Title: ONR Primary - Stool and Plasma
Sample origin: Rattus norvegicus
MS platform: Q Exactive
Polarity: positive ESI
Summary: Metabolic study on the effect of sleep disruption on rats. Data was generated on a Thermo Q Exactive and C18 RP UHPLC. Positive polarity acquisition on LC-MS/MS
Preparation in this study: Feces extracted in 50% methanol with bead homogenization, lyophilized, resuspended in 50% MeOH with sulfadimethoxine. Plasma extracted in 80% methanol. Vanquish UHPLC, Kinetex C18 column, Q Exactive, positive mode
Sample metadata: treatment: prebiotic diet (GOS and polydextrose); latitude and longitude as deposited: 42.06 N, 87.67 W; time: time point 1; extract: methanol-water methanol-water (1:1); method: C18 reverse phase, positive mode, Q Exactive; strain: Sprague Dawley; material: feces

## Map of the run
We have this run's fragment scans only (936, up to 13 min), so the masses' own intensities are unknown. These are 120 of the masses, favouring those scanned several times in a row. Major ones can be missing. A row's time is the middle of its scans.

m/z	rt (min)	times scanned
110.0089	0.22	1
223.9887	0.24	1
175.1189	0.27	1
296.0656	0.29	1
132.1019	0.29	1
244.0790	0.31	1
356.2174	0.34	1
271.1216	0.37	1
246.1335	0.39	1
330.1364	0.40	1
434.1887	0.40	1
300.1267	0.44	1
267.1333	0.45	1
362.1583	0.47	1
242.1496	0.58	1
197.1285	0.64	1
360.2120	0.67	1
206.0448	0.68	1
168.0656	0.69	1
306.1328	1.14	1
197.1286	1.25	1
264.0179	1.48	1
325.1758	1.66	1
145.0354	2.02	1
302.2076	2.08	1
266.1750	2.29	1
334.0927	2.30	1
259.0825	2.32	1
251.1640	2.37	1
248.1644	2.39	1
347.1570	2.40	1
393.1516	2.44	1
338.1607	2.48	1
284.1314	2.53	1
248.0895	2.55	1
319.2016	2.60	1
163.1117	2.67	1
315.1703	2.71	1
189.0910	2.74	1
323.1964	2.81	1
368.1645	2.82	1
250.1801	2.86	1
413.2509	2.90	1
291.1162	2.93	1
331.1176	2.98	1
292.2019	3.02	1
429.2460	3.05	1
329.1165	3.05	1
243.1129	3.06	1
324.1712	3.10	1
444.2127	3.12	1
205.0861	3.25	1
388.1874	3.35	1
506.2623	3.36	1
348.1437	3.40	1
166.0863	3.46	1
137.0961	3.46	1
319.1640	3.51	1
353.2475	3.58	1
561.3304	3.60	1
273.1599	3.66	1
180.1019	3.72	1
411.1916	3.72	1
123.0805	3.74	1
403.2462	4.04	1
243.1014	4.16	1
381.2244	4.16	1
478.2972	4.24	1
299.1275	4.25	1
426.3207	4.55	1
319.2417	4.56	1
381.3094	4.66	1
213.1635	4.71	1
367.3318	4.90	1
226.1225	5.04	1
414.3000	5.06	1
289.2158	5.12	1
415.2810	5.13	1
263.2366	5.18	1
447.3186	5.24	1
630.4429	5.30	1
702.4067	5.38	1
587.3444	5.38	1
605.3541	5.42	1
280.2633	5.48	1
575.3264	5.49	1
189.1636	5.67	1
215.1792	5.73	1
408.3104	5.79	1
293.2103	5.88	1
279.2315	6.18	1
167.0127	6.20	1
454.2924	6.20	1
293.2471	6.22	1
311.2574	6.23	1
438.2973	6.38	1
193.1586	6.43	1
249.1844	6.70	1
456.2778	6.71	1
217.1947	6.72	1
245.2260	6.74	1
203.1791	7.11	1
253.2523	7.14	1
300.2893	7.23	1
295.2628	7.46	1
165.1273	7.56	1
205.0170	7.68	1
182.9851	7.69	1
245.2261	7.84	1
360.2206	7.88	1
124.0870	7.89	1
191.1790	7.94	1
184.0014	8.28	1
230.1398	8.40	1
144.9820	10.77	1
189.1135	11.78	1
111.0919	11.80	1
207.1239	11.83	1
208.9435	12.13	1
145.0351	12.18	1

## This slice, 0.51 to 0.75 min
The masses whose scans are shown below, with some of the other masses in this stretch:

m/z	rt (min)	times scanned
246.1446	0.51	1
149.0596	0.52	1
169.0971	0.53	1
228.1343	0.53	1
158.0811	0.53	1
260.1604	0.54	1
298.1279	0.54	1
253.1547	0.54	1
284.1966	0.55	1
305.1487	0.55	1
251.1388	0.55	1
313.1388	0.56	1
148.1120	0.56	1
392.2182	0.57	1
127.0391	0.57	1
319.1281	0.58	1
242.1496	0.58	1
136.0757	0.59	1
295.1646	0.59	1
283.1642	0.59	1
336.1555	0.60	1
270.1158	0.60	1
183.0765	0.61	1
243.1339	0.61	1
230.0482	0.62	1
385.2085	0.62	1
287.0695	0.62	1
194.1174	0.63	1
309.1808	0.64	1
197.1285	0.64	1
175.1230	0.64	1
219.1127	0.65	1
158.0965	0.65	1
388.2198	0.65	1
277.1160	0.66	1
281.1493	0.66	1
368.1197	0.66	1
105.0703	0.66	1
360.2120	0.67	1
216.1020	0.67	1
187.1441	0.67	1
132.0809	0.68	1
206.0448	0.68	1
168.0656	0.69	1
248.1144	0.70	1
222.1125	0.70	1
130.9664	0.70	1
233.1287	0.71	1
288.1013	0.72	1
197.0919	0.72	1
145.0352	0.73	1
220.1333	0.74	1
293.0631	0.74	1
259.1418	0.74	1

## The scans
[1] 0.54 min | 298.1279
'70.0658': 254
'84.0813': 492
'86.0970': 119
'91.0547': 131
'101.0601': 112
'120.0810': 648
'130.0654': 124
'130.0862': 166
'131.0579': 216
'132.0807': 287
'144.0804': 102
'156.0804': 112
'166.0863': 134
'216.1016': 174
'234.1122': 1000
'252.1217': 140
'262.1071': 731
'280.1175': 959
Likely formula C14H19NO6 ([M+H]+, ion C14H20NO6+). Confidence 0.94.
Ranked candidates for C14H19NO6 [M+H]+: 0.24 O=C(O)C(Cc1ccccc1)NCC1(O)OCC(O)C1O | 0.19 O=C(O)C(Cc1ccccc1)NCC(=O)C(O)C(O)CO | 0.57 not listed
Peak formulas, by exact mass: 70.0658: C4H8N+ | 84.0813: C5H10N+ | 86.0970: C5H12N+ | 91.0547: C7H7+ | 101.0601: C5H9O2+ | 120.0810: C8H10N+ | 130.0654: C9H8N+ | 130.0862: C6H12NO2+ | 132.0807: C9H10N+ | 144.0804: C10H10N+ | 156.0804: C11H10N+ | 166.0863: C9H12NO2+ | 216.1016: C13H14NO2+ | 234.1122: C13H16NO3+ (CH2O2 + H2O lost) | 262.1071: C14H16NO4+ (2 H2O lost) | 280.1175: C14H18NO5+ (H2O lost)

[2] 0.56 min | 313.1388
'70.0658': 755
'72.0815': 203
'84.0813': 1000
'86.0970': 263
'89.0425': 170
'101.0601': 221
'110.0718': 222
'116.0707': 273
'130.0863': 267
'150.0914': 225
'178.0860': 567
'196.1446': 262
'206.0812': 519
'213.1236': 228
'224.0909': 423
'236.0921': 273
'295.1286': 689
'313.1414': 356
Best ion formula, uncertain: C14H21N2O6+. Confidence 0.89.
Peak formulas, by exact mass: 70.0658: C4H8N+ | 72.0815: C4H10N+ | 84.0813: C5H10N+ | 86.0970: C5H12N+ | 101.0601: C5H9O2+ | 116.0707: C5H10NO2+ | 130.0863: C6H12NO2+ | 150.0914: C9H12NO+ | 178.0860: C10H12NO2+ | 206.0812: C11H12NO3+ | 213.1236: C10H17N2O3+ | 236.0921: C12H14NO4+ (C2H7NO2 lost) | 295.1286: C14H19N2O5+ (H2O lost) | 313.1414: precursor

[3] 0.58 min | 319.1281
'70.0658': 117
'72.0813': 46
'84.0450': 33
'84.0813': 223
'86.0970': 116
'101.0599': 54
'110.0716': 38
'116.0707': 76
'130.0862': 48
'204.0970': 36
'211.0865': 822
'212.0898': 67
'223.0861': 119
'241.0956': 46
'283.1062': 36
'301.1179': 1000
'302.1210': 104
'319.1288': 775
Likely formula C16H18N2O5 ([M+H]+, ion C16H19N2O5+). Confidence 0.80.
Ranked candidates for C16H18N2O5 [M+H]+: 0.11 1-(9H-pyrido[3,4-b]indol-1-yl)pentane-1,2,3,4,5-pentol, OCC(O)C(O)C(O)C(O)c1nccc2c1[nH]c1ccccc12 (in silico) | 0.06 OCc1cc2c([nH]c3ccccc32)c(C(O)C(O)C(O)CO)n1 | 0.04 1-(1H-perimidin-2-yl)pentane-1,2,3,4,5-pentol, OCC(O)C(O)C(O)C(O)C1=Nc2cccc3cccc(c23)N1 | 0.79 not listed
Peak formulas, by exact mass: 70.0658: C4H8N+ | 72.0813: C4H10N+ | 84.0813: C5H10N+ | 86.0970: C5H12N+ | 101.0599: C5H9O2+ | 116.0707: C5H10NO2+ | 130.0862: C6H12NO2+ | 211.0865: C13H11N2O+ | 223.0861: C14H11N2O+ | 301.1179: C16H17N2O4+ (H2O lost) | 319.1288: precursor

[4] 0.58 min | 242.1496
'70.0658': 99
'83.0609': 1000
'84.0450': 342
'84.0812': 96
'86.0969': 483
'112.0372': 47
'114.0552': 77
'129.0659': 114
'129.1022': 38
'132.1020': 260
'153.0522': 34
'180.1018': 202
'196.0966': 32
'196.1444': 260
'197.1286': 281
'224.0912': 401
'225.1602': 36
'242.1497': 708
Ion formula C11H20N3O3+; adduct and structure open. Confidence 0.99. Likely class: Carboxylic acids and derivatives.
Ranked candidates: 0.08 Gln-Leu, CC(C)CC(NC(=O)C(N)CCC(N)=O)C(=O)O as [M+H-H2O]+ | 0.06 CC(C)CC1NC(=O)C(CCC(N)=O)NC1=O as [M+H]+ | 0.03 Gln-Ile, CCC(C)C(NC(=O)C(N)CCC(N)=O)C(=O)O as [M+H-H2O]+ | 0.83 not listed
Peak formulas, by exact mass: 70.0658: C4H8N+ | 83.0609: C4H7N2+ | 84.0450: C4H6NO+ | 84.0812: C5H10N+ | 86.0969: C5H12N+ | 114.0552: C5H8NO2+ | 129.0659: C5H9N2O2+ | 132.1020: C6H14NO2+ | 180.1018: C10H14NO2+ (CH6N2O lost) | 196.1444: C10H18N3O+ (CH2O2 lost) | 197.1286: C10H17N2O2+ (CH3NO lost) | 242.1497: precursor

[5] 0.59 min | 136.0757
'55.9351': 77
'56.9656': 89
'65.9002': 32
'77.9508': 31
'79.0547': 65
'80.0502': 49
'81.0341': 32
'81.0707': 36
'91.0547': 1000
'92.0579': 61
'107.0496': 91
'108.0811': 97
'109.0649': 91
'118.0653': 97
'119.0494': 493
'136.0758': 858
Ion formula C8H10NO+; adduct and structure open. Confidence 1.00.
Peak formulas, by exact mass: 79.0547: C6H7+ (C2H3NO lost) | 80.0502: C5H6N+ (C3H4O lost) | 91.0547: C7H7+ (CH3NO lost) | 107.0496: C7H7O+ (CH3N lost) | 108.0811: C7H10N+ (CO lost) | 109.0649: C7H9O+ (HCN lost) | 118.0653: C8H8N+ (H2O lost) | 119.0494: C8H7O+ (NH3 lost) | 136.0758: precursor

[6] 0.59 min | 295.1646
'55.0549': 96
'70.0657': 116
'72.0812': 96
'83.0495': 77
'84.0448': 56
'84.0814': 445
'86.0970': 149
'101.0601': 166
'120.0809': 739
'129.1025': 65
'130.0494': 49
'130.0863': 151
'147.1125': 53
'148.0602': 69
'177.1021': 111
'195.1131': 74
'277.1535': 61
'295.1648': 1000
Ion formula C15H23N2O4+; adduct and structure open. Confidence 0.97.
Ranked candidates for C15H22N2O4 [M+H]+: 0.12 NCCCCC(NC(Cc1ccccc1)C(=O)O)C(=O)O | 0.88 not listed
Peak formulas, by exact mass: 55.0549: C4H7+ | 70.0657: C4H8N+ | 72.0812: C4H10N+ | 83.0495: C5H7O+ | 84.0448: C4H6NO+ | 84.0814: C5H10N+ | 86.0970: C5H12N+ | 101.0601: C5H9O2+ | 120.0809: C8H10N+ | 129.1025: C6H13N2O+ | 130.0494: C5H8NO3+ | 130.0863: C6H12NO2+ | 147.1125: C6H15N2O2+ | 148.0602: C5H10NO4+ | 177.1021: C10H13N2O+ | 195.1131: C10H15N2O2+ | 295.1648: precursor

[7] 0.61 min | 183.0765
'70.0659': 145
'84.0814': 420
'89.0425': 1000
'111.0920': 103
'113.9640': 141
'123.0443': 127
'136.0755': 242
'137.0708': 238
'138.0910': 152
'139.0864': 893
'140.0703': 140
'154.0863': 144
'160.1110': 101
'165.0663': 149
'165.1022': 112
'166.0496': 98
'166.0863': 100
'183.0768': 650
Ion formula C8H11N2O3+; adduct and structure open. Confidence 0.97.
Peak formulas, by exact mass: 70.0659: C4H8N+ | 84.0814: C5H10N+ (C3HNO3 lost) | 111.0920: C6H11N2+ (C2O3 lost) | 123.0443: C7H7O2+ (CH4N2O lost) | 137.0708: C7H9N2O+ (CH2O2 lost) | 139.0864: C7H11N2O+ (CO2 lost) | 140.0703: C7H10NO2+ (HNCO lost) | 165.0663: C8H9N2O2+ (H2O lost) | 166.0496: C8H8NO3+ (NH3 lost) | 183.0768: precursor

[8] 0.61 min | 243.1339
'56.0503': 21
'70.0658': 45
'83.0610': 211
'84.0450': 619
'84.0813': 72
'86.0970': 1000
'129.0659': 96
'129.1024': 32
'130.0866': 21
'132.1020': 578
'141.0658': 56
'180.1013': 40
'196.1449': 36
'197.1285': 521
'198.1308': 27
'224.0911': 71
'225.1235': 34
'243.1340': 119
Ion formula C11H19N2O4+; adduct and structure open. Confidence 1.00. Likely class: Carboxylic acids and derivatives.
Peak formulas, by exact mass: 70.0658: C4H8N+ | 83.0610: C4H7N2+ | 84.0450: C4H6NO+ | 84.0813: C5H10N+ | 86.0970: C5H12N+ | 129.0659: C5H9N2O2+ | 132.1020: C6H14NO2+ | 141.0658: C6H9N2O2+ | 180.1013: C10H14NO2+ (CH5NO2 lost) | 197.1285: C10H17N2O2+ (CH2O2 lost) | 243.1340: precursor

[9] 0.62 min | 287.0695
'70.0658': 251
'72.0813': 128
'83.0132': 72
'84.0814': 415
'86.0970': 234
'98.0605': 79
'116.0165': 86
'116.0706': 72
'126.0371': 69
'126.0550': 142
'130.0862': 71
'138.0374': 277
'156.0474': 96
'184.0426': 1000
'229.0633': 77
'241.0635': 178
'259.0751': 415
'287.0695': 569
Ion formula C11H15N2O5S+; adduct and structure open. Confidence 0.99.
Peak formulas, by exact mass: 70.0658: C4H8N+ | 72.0813: C4H10N+ | 83.0132: C4H3O2+ | 84.0814: C5H10N+ | 86.0970: C5H12N+ | 98.0605: C5H8NO+ | 116.0165: C4H6NOS+ | 116.0706: C5H10NO2+ | 126.0371: C6H8NS+ | 126.0550: C6H8NO2+ | 130.0862: C6H12NO2+ | 138.0374: C7H8NS+ | 156.0474: C7H10NOS+ | 184.0426: C8H10NO2S+ | 259.0751: C10H15N2O4S+ (CO lost) | 287.0695: precursor

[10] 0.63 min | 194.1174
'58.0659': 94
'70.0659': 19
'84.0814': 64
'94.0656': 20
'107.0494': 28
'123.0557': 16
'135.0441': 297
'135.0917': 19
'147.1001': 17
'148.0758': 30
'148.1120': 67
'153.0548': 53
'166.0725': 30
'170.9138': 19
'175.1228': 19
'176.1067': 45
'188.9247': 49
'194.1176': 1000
Likely formula C11H15NO2 ([M+H]+, ion C11H16NO2+). Confidence 0.90.
Peak formulas, by exact mass: 58.0659: C3H8N+ | 70.0659: C4H8N+ | 84.0814: C5H10N+ | 94.0656: C6H8N+ | 107.0494: C7H7O+ (C4H9NO lost) | 135.0441: C8H7O2+ (C3H9N lost) | 148.0758: C9H10NO+ (C2H6O lost) | 148.1120: C10H14N+ (CH2O2 lost) | 176.1067: C11H14NO+ (H2O lost) | 194.1176: precursor

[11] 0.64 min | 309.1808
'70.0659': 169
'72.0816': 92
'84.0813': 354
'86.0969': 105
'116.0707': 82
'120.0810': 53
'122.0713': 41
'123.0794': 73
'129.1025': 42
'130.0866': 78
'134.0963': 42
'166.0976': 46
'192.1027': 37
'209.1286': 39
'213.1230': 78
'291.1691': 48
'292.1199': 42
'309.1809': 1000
Ion formula C16H25N2O4+; adduct and structure open. Confidence 0.98.
Peak formulas, by exact mass: 70.0659: C4H8N+ | 72.0816: C4H10N+ | 84.0813: C5H10N+ | 86.0969: C5H12N+ | 116.0707: C5H10NO2+ | 120.0810: C8H10N+ | 129.1025: C6H13N2O+ | 130.0866: C6H12NO2+ | 134.0963: C9H12N+ | 192.1027: C11H14NO2+ | 209.1286: C11H17N2O2+ | 213.1230: C10H17N2O3+ (C6H8O lost) | 309.1809: precursor

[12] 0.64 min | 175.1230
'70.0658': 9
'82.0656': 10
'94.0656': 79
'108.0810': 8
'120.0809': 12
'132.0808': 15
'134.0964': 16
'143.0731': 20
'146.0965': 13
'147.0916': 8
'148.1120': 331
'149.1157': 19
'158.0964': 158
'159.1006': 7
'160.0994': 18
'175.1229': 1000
Ion formula C11H15N2+; adduct and structure open. Confidence 0.97.
Peak formulas, by exact mass: 94.0656: C6H8N+ (C5H7N lost) | 132.0808: C9H10N+ (C2H5N lost) | 134.0964: C9H12N+ (C2H3N lost) | 148.1120: C10H14N+ (HCN lost) | 158.0964: C11H12N+ (NH3 lost) | 175.1229: precursor

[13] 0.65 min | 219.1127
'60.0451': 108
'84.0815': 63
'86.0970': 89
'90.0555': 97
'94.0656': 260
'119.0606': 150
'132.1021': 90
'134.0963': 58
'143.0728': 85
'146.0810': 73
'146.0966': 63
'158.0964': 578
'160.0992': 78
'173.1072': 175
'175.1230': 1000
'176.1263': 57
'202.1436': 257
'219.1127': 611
Likely formula C12H14N2O2 ([M+H]+, ion C12H15N2O2+). Confidence 0.77.
Peak formulas, by exact mass: 60.0451: C2H6NO+ | 84.0815: C5H10N+ | 90.0555: C3H8NO2+ | 94.0656: C6H8N+ | 119.0606: C7H7N2+ | 134.0963: C9H12N+ (C3H3NO2 lost) | 146.0966: C10H12N+ (C2H3NO2 lost) | 158.0964: C11H12N+ (CH3NO2 lost) | 173.1072: C11H13N2+ (CH2O2 lost) | 175.1230: C11H15N2+ (CO2 lost) | 219.1127: precursor

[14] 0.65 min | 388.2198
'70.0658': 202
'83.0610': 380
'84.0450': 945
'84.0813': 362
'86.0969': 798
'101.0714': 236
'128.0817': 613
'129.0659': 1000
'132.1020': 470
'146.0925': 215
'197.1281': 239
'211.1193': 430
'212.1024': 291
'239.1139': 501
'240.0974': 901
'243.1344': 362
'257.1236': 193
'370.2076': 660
Likely formula C16H29N5O6 ([M+H]+, ion C16H30N5O6+). Confidence 0.98.
Ranked candidates for C16H29N5O6 [M+H]+: 0.43 Gln-Gln-Leu, CC(C)CC(NC(=O)C(CCC(N)=O)NC(=O)C(N)CCC(N)=O)C(=O)O | 0.10 Gln-Gln-Ile, CCC(C)C(NC(=O)C(CCC(N)=O)NC(=O)C(N)CCC(N)=O)C(=O)O | 0.47 not listed
Peak formulas, by exact mass: 70.0658: C4H8N+ | 83.0610: C4H7N2+ | 84.0450: C4H6NO+ | 84.0813: C5H10N+ | 86.0969: C5H12N+ | 101.0714: C4H9N2O+ | 128.0817: C5H10N3O+ | 129.0659: C5H9N2O2+ | 132.1020: C6H14NO2+ | 146.0925: C5H12N3O2+ | 197.1281: C10H17N2O2+ | 211.1193: C9H15N4O2+ | 239.1139: C10H15N4O3+ | 240.0974: C10H14N3O4+ | 243.1344: C11H19N2O4+

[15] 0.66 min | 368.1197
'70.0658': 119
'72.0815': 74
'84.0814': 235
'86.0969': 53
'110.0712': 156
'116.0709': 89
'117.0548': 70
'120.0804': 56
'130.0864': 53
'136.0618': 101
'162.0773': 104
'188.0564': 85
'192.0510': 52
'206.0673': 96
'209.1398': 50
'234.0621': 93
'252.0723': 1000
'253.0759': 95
Likely formula C14H17N5O7 ([M+H]+, ion C14H18N5O7+). Confidence 0.97. Likely class: Purine nucleosides.
Ranked candidates for C14H17N5O7 [M+H]+: 0.22 O=C(O)CC(Nc1ncnc2c1ncn2C1CC(O)C(CO)O1)C(=O)O (in silico) | 0.78 not listed
Peak formulas, by exact mass: 70.0658: C4H8N+ | 72.0815: C4H10N+ | 84.0814: C5H10N+ | 86.0969: C5H12N+ | 110.0712: C5H8N3+ | 116.0709: C5H10NO2+ | 117.0548: C5H9O3+ | 120.0804: C8H10N+ | 130.0864: C6H12NO2+ | 136.0618: C5H6N5+ | 206.0673: C8H8N5O2+ | 252.0723: C9H10N5O4+

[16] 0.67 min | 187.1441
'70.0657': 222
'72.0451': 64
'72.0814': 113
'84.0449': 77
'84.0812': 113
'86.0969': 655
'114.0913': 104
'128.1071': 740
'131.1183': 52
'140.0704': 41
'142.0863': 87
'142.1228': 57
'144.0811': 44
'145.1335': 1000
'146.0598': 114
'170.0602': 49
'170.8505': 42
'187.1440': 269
Ion formula C9H19N2O2+; adduct and structure open. May be an in-source fragment. Confidence 1.00.
Peak formulas, by exact mass: 70.0657: C4H8N+ | 72.0451: C3H6NO+ | 72.0814: C4H10N+ | 84.0449: C4H6NO+ | 84.0812: C5H10N+ | 86.0969: C5H12N+ | 114.0913: C6H12NO+ (C3H7NO lost) | 128.1071: C7H14NO+ (C2H5NO lost) | 131.1183: C6H15N2O+ (C3H4O lost) | 142.0863: C7H12NO2+ (C2H7N lost) | 142.1228: C8H16NO+ (CH3NO lost) | 145.1335: C7H17N2O+ (C2H2O lost) | 187.1440: precursor

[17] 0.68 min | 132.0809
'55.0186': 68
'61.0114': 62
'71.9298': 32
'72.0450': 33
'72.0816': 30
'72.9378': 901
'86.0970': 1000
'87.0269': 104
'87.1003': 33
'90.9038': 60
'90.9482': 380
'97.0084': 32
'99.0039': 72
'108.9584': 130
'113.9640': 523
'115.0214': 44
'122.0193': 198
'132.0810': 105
Best ion formula, uncertain: C9H10N+. Much of the strong signal is not assigned to this ion.

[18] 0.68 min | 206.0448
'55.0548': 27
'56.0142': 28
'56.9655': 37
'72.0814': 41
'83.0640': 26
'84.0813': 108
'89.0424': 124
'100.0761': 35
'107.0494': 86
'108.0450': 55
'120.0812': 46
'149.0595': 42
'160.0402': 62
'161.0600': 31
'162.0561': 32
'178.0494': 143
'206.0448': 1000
Ion formula C10H8NO4+; adduct and structure open. This scan alone may not settle the call.

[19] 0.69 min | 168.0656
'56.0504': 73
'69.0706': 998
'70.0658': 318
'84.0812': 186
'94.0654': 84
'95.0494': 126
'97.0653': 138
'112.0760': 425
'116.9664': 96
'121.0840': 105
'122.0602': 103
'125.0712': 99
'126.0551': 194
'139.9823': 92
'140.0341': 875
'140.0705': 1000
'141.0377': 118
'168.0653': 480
Ion formula C8H10NO3+; adduct and structure open. Confidence 0.99.
Peak formulas, by exact mass: 56.0504: C3H6N+ | 69.0706: C5H9+ (C3HNO3 lost) | 70.0658: C4H8N+ (C4H2O3 lost) | 84.0812: C5H10N+ (C3O3 lost) | 94.0654: C6H8N+ (C2H2O3 lost) | 95.0494: C6H7O+ (C2H3NO2 lost) | 97.0653: C6H9O+ (C2HNO2 lost) | 112.0760: C6H10NO+ (C2O2 lost) | 122.0602: C7H8NO+ (CH2O2 lost) | 126.0551: C6H8NO2+ (C2H2O lost) | 140.0341: C6H6NO3+ (C2H4 lost) | 140.0705: C7H10NO2+ (CO lost) | 168.0653: precursor

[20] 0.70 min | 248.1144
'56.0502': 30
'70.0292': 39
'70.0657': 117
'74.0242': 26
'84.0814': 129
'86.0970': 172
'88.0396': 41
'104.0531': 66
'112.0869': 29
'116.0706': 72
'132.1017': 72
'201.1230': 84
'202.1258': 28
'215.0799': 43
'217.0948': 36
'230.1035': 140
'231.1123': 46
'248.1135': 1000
Tentative formulas, best first: C11H14N5O2+, score 0.83. If right, neutral C11H13N5O2, [M+H]+. Under C11H14N5O2+: fragment formulas: 230.1035 C11H12N5O+, 116.0706 C5H10NO2+, 112.0869 C5H10N3+, 88.0396 C3H6NO2+, 84.0814 C5H10N+, 74.0242 C2H4NO2+, 70.0657 C4H8N+, 70.0292 C3H4NO+, 56.0502 C3H6N+. Mass differences fit H2O to 230.1035.

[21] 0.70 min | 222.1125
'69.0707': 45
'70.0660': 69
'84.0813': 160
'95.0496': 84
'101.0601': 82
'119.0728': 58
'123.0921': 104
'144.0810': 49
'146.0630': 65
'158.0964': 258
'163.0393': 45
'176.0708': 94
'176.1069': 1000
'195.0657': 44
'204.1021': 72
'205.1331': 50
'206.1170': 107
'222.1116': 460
Likely formula C12H15NO3 ([M+H]+, ion C12H16NO3+). Confidence 0.96.
Peak formulas, by exact mass: 69.0707: C5H9+ | 70.0660: C4H8N+ | 84.0813: C5H10N+ | 95.0496: C6H7O+ | 101.0601: C5H9O2+ | 144.0810: C10H10N+ (C2H6O3 lost) | 158.0964: C11H12N+ (CH2O2 + H2O lost) | 163.0393: C9H7O3+ (C3H9N lost) | 176.0708: C10H10NO2+ (C2H6O lost) | 176.1069: C11H14NO+ (CH2O2 lost) | 204.1021: C12H14NO2+ (H2O lost) | 222.1116: precursor

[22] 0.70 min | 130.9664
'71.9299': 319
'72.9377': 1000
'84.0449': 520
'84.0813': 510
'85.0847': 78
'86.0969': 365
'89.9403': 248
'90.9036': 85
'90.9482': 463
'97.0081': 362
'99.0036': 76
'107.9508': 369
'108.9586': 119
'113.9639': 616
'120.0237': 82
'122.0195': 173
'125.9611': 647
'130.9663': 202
Reads as inorganic or metal-containing ion. Confidence 0.80.

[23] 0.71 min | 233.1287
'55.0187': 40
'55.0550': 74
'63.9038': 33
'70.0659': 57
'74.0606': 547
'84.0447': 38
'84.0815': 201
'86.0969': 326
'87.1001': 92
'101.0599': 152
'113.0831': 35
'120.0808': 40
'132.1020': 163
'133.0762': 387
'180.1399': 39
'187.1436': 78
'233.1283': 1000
Best ion formula, uncertain: C13H17N2O2+. This scan alone may not settle the call. Confidence 0.68.
Peak formulas, by exact mass: 55.0187: C3H3O+ | 55.0550: C4H7+ | 70.0659: C4H8N+ | 74.0606: C3H8NO+ | 84.0447: C4H6NO+ | 84.0815: C5H10N+ | 86.0969: C5H12N+ | 101.0599: C5H9O2+ | 120.0808: C8H10N+ | 133.0762: C8H9N2+ | 233.1283: precursor

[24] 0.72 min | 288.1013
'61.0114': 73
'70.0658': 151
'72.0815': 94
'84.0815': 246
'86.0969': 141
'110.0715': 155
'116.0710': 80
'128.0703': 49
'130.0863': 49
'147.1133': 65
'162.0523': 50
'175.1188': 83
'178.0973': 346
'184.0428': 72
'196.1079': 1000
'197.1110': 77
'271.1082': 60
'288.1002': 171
Tentative formulas, best first: C11H18N3O4S+, score 0.61. If right, neutral C11H17N3O4S, [M+H]+. Under C11H18N3O4S+: assigned product ions: 196.1079 C9H14N3O2+, 184.0428 C8H10NO2S+, 178.0973 C9H12N3O+, 147.1133 C6H15N2O2+, 130.0863 C6H12NO2+, 128.0703 C6H10NO2+, 116.0710 C5H10NO2+, 110.0715 C5H8N3+, 86.0969 C5H12N+, 84.0815 C5H10N+, 72.0815 C4H10N+, 70.0658 C4H8N+, 61.0114 C2H5S+.

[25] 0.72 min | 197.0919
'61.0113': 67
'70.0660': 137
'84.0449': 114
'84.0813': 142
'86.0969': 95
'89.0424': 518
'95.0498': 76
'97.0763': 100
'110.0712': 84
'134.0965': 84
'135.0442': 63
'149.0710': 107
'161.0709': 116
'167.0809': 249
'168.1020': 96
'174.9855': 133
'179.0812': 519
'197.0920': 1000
Best ion formula, uncertain: C9H13N2O3+. Confidence 0.80.
Peak formulas, by exact mass: 70.0660: C4H8N+ | 84.0449: C4H6NO+ | 84.0813: C5H10N+ | 95.0498: C6H7O+ | 97.0763: C5H9N2+ | 135.0442: C8H7O2+ (CH6N2O lost) | 149.0710: C8H9N2O+ (CH4O2 lost) | 161.0709: C9H9N2O+ (2 H2O lost) | 167.0809: C8H11N2O2+ (CH2O lost) | 179.0812: C9H11N2O2+ (H2O lost) | 197.0920: precursor

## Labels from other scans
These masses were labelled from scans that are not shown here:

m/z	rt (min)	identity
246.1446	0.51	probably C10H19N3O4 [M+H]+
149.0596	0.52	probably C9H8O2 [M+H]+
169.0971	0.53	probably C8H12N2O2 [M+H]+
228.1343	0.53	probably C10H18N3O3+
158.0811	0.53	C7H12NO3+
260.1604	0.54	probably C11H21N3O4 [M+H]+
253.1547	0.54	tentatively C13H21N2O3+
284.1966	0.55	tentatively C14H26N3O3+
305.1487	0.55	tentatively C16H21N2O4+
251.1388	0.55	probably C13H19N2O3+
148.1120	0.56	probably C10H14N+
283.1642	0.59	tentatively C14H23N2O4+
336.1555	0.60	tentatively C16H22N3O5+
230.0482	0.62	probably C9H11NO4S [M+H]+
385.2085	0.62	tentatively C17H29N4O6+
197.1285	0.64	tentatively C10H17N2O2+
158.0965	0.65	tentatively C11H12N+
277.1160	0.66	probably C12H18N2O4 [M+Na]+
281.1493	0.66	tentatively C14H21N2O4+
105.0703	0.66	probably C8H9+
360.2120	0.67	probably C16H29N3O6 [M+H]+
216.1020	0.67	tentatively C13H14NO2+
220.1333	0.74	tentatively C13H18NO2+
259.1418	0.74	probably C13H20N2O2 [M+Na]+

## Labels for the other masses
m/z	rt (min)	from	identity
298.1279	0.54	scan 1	probably C14H19NO6 [M+H]+
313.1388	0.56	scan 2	tentatively C14H21N2O6+
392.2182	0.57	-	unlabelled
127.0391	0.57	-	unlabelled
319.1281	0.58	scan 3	probably C16H18N2O5 [M+H]+
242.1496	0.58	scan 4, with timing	probably [M+H-H2O]+ of the molecule that gives 260.1604 (C11H21N3O4)
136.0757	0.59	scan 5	C8H10NO+
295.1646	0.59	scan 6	C15H23N2O4+
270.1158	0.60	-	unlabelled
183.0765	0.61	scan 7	C8H11N2O3+
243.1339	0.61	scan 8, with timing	probably [M+H-NH3]+ of the molecule that gives 260.1604 (C11H21N3O4)
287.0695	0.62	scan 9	C11H15N2O5S+
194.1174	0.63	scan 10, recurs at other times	probably C11H15NO2 [M+H]+ (perhaps background, or a peak's tail)
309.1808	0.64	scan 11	C16H25N2O4+
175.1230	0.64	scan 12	C11H15N2+
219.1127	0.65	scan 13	probably C12H14N2O2 [M+H]+
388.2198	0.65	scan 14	probably C16H29N5O6 [M+H]+
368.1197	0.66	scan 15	probably C14H17N5O7 [M+H]+
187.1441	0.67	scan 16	C9H19N2O2+
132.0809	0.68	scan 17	tentatively C9H10N+ (the spectrum may be mixed)
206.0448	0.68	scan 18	probably C10H8NO4+
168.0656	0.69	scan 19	C8H10NO3+
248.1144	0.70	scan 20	unlabelled
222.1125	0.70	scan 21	probably C12H15NO3 [M+H]+
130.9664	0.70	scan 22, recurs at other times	probably an inorganic or metal-containing ion (perhaps background, or a peak's tail)
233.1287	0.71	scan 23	tentatively C13H17N2O2+
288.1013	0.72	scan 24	unlabelled
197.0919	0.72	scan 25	tentatively C9H13N2O3+
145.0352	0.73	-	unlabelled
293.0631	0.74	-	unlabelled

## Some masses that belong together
- At 0.54 min, 3 masses probably come from one molecule, C11H21N3O4: 260.1604 [M+H]+, 242.1496 [M+H-H2O]+ and 243.1339 [M+H-NH3]+.